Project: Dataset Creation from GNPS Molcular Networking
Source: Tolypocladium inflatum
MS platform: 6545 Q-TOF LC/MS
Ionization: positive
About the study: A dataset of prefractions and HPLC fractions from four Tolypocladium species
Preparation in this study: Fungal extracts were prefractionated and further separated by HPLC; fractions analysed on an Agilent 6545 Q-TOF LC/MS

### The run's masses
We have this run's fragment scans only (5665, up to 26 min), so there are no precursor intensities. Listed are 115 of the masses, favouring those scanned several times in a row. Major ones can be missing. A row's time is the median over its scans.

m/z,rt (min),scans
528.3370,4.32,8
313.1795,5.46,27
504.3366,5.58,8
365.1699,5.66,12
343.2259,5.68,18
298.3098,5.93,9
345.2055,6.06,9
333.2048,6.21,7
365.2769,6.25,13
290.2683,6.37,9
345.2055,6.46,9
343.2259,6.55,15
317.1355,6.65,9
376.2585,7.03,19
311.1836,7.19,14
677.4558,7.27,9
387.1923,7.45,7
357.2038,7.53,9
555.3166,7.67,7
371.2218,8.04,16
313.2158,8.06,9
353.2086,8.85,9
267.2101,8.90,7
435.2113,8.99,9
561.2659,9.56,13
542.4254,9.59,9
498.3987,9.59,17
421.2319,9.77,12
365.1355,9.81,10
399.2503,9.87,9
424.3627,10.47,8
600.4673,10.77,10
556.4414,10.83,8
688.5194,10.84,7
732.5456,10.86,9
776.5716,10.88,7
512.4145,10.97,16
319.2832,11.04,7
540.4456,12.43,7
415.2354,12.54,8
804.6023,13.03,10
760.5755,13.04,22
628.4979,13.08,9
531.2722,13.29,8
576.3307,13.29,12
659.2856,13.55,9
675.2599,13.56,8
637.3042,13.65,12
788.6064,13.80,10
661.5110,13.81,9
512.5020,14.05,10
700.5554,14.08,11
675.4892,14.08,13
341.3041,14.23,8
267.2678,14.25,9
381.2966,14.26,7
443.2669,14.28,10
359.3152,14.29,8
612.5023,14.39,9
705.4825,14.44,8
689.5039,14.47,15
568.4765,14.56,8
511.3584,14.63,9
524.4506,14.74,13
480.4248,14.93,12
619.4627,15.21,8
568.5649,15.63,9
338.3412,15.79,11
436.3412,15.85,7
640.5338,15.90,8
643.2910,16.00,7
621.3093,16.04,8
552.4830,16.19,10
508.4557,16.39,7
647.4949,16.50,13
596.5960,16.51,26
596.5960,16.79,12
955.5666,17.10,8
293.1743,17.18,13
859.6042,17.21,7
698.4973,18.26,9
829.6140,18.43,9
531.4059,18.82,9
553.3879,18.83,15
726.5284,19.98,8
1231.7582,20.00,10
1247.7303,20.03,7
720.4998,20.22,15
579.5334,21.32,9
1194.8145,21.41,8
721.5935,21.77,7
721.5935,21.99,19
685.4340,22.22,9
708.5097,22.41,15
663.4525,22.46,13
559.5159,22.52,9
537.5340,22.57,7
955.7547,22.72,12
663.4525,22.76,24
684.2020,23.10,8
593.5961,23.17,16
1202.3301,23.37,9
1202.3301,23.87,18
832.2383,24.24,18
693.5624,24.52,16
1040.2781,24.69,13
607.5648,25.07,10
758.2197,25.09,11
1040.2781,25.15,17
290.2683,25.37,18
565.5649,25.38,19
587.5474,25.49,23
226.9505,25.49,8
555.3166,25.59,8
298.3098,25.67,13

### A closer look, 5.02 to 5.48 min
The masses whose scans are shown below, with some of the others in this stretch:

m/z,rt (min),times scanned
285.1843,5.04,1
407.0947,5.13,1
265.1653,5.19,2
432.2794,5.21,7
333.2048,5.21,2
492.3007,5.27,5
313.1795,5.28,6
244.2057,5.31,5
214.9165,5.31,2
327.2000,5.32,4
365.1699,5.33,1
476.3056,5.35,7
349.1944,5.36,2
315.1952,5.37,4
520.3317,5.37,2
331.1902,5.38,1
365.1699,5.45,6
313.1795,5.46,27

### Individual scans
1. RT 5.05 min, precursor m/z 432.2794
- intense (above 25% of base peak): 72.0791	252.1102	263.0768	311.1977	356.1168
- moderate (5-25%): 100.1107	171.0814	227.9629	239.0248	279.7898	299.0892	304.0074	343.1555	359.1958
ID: Ion formula probably C18H42NO10+. A better scan would help confirm this. Some main peaks are unassigned, so the spectrum may be mixed.

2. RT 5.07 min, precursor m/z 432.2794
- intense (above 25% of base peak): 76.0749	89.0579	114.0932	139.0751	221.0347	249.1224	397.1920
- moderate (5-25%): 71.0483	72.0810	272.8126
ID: Ion formula probably C18H42NO10+. A better scan would help confirm this. Some main peaks are unassigned, so the spectrum may be mixed.

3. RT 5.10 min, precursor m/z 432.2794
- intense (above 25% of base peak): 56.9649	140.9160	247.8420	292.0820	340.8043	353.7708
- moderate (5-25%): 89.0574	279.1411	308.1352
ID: Ion formula probably C18H42NO10+. A better scan would help confirm this. Some main peaks are unassigned, so the spectrum may be mixed.

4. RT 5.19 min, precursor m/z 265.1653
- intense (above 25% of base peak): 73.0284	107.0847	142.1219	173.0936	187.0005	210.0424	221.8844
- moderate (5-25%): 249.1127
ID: Small ions: 107.0847 C8H11+, 73.0284 C3H5O2+. Formula: undetermined. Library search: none.

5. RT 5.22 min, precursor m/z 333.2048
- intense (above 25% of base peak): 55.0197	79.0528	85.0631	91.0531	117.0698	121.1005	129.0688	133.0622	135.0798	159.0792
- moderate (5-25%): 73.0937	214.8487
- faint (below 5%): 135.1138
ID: The ion is C20H29O4+. (p = 0.90).
Candidates for C20H28O4 [M+H]+, with the chance of each:
  PGB3 (LMFA03010141), CCC=CCC(O)C=CC1=C(CC=CCCCC(=O)O)C(=O)CC1: 0.09
  C=CC(O)C#CC#CC(O)C=CCCCCCCCCOC(C)=O: 0.05
  other: 0.86
Fragment ions:
  91.0531 C7H7+
  117.0698 C9H9+
  121.1005 C9H13+
  129.0688 C10H9+
  135.0798 C9H11O+ (C11H18O3 lost)

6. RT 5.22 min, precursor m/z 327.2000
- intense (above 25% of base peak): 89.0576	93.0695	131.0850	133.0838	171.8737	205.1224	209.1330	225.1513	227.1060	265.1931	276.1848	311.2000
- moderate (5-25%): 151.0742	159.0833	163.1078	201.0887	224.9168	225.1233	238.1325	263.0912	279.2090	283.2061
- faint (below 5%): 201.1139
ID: Ion formula probably C14H31O8+. Some main peaks are unassigned, so the spectrum may be mixed.

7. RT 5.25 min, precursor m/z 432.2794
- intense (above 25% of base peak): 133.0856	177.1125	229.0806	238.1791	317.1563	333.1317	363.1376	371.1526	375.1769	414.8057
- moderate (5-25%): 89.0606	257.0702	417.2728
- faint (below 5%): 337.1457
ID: Ion formula probably C18H42NO10+. A better scan would help confirm this. Some main peaks are unassigned, so the spectrum may be mixed.

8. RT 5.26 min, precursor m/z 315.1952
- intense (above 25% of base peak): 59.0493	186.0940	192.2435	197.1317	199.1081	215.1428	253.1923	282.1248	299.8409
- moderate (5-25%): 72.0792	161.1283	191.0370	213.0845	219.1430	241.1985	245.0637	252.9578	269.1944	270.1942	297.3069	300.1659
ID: The ion is C20H27O3+. A better scan would help confirm this. Some main peaks are unassigned, so the spectrum may be mixed.

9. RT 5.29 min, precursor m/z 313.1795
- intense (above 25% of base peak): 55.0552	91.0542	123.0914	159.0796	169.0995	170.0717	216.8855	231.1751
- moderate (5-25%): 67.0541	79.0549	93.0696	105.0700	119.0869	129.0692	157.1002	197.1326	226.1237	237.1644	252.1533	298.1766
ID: The ion is C20H25O3+. (p = 0.98).
Fragment ions:
  55.0552 C4H7+
  67.0541 C5H7+
  79.0549 C6H7+
  91.0542 C7H7+
  93.0696 C7H9+
  105.0700 C8H9+
  129.0692 C10H9+ (C10H16O3 lost)
  157.1002 C12H13+ (C8H12O3 lost)
  159.0796 C11H11O+ (C9H14O2 lost)
  170.0717 C12H10O+•
  197.1326 C15H17+ (C5H8O3 lost)
  231.1751 C16H23O+ (C4H2O2 lost)
  237.1644 C18H21+ (C2H4O3 lost)

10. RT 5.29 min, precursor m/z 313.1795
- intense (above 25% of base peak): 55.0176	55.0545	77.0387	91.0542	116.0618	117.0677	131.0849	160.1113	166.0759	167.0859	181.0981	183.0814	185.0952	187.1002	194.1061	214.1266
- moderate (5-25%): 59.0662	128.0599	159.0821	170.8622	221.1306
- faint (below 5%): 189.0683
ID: The ion is C20H25O3+. (p = 0.93).
Fragment ions:
  55.0176 C3H3O+
  55.0545 C4H7+
  77.0387 C6H5+
  91.0542 C7H7+
  116.0618 C9H8+•
  131.0849 C10H11+ (C10H14O3 lost)
  167.0859 C13H11+ (C7H14O3 lost)
  185.0952 C13H13O+ (C7H12O2 lost)

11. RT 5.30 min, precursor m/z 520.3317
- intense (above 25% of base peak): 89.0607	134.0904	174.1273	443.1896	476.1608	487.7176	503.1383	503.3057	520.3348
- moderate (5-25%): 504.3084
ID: Ion formula probably C22H50NO12+. Some main peaks are unassigned, so the spectrum may be mixed.

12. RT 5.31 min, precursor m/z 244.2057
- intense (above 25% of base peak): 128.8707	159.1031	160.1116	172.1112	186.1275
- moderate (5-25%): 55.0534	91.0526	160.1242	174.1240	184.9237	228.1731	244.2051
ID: The ion is C17H26N+. (p = 0.91).
Fragment ions:
  55.0534 C4H7+ (C13H19N lost)
  159.1031 C11H13N+•
  160.1116 C11H14N+ (C6H12 lost)
  172.1112 C12H14N+ (C5H12 lost)
  186.1275 C13H16N+ (C4H10 lost)
  228.1731 C16H22N+ (CH4 lost)
  244.2051 C17H26N+ (precursor)

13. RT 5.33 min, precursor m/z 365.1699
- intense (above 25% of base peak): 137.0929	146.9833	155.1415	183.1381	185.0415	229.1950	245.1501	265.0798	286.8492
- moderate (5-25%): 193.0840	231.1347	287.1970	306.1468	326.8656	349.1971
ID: Ion formula probably C14H31NaO7P+. This spectrum alone may not be enough to confirm it.

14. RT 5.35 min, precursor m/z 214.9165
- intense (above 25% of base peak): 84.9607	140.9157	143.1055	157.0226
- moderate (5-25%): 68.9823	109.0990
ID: Likely inorganic or metal-containing ion. A better scan would help confirm this. (p = 0.69)

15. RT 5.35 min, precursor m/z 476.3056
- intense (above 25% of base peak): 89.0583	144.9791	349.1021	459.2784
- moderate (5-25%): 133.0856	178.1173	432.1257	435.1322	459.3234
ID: Ion formula probably C20H46NO11+.

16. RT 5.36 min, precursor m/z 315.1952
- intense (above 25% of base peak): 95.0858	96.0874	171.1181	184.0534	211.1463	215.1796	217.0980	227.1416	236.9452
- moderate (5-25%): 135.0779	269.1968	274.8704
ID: Ion formula probably C20H27O3+.

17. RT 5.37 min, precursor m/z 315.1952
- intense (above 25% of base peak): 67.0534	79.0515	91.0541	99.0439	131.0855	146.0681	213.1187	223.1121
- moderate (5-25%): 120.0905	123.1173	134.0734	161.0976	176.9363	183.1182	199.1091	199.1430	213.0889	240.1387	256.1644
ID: The ion is C20H27O3+. (p = 0.95).
Fragment ions:
  67.0534 C5H7+
  91.0541 C7H7+
  99.0439 C5H7O2+
  123.1173 C9H15+ (C11H12O3 lost)
  131.0855 C10H11+ (C10H16O3 lost)
  134.0734 C9H10O+•

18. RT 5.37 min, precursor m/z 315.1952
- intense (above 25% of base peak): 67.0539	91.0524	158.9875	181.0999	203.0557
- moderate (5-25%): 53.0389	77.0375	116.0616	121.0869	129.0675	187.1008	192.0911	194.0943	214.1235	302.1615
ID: The ion is C20H27O3+. (p = 0.91).
Fragment ions:
  53.0389 C4H5+
  67.0539 C5H7+
  77.0375 C6H5+
  116.0616 C9H8+•
  181.0999 C14H13+ (C6H14O3 lost)
  194.0943 C11H14O3+•

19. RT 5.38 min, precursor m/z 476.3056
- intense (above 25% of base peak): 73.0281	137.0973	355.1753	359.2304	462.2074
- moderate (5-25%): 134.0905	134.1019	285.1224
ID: Ion formula probably C20H46NO11+. A better scan would help confirm this.

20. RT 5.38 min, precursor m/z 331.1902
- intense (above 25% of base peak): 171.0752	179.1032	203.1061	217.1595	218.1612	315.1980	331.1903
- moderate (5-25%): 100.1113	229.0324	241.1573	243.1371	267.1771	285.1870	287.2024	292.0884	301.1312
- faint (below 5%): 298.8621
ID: Likely formula C20H26O4 ([M+H]+, ion C20H27O4+).

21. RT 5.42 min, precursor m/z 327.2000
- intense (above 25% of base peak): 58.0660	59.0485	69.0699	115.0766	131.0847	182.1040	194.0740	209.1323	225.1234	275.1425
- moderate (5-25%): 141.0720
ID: Small ions: 69.0699 C5H9+, 59.0485 C3H7O+, 58.0660 C3H8N+. Formula: undetermined. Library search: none.

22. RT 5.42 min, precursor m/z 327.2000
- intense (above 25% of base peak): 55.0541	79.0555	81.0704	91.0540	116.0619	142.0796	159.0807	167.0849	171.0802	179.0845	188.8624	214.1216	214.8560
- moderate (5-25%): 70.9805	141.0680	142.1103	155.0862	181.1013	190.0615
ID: Ion formula probably C14H31O8+. This spectrum alone may not be enough to confirm it. (p = 0.68).
Fragment ions:
  55.0541 C4H7+
  81.0704 C6H9+
  91.0540 C7H7+
  116.0619 C9H8+•
  155.0862 C12H11+
  159.0807 C11H11O+
  167.0849 C13H11+
  171.0802 C12H11O+

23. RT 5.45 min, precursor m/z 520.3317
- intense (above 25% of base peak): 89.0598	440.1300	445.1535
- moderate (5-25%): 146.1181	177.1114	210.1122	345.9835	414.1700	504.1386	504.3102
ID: Ion formula probably C22H50NO12+. (p = 0.75).
Fragment ions:
  89.0598 C4H9O2+
  177.1114 C8H17O4+
  210.1122 C11H16NO3+

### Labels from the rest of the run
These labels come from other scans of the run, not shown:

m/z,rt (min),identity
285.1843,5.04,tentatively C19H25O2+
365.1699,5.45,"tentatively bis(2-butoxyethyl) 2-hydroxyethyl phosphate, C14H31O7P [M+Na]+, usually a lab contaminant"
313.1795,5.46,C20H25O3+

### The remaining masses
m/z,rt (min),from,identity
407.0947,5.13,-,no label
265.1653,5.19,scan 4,no label
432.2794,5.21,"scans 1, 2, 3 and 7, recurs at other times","tentatively C18H42NO10+ (the spectrum may be mixed) (perhaps background, or a peak's tail)"
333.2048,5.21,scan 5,C20H29O4+
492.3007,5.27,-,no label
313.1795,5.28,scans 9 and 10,C20H25O3+
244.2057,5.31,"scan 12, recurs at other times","C17H26N+ (perhaps background, or a peak's tail)"
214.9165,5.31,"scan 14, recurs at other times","probably an inorganic or metal-containing ion (perhaps background, or a peak's tail)"
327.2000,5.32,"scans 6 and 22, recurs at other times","tentatively C14H31O8+ (the spectrum may be mixed) (perhaps background, or a peak's tail)"
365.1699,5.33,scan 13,tentatively C14H31NaO7P+
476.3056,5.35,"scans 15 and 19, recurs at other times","tentatively C20H46NO11+ (perhaps background, or a peak's tail)"
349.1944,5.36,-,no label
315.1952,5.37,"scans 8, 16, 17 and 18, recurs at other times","probably C20H27O3+ (the spectrum may be mixed) (perhaps background, or a peak's tail)"
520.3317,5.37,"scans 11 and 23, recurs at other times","tentatively C22H50NO12+ (the spectrum may be mixed) (perhaps background, or a peak's tail)"
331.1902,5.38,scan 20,probably C20H26O4 [M+H]+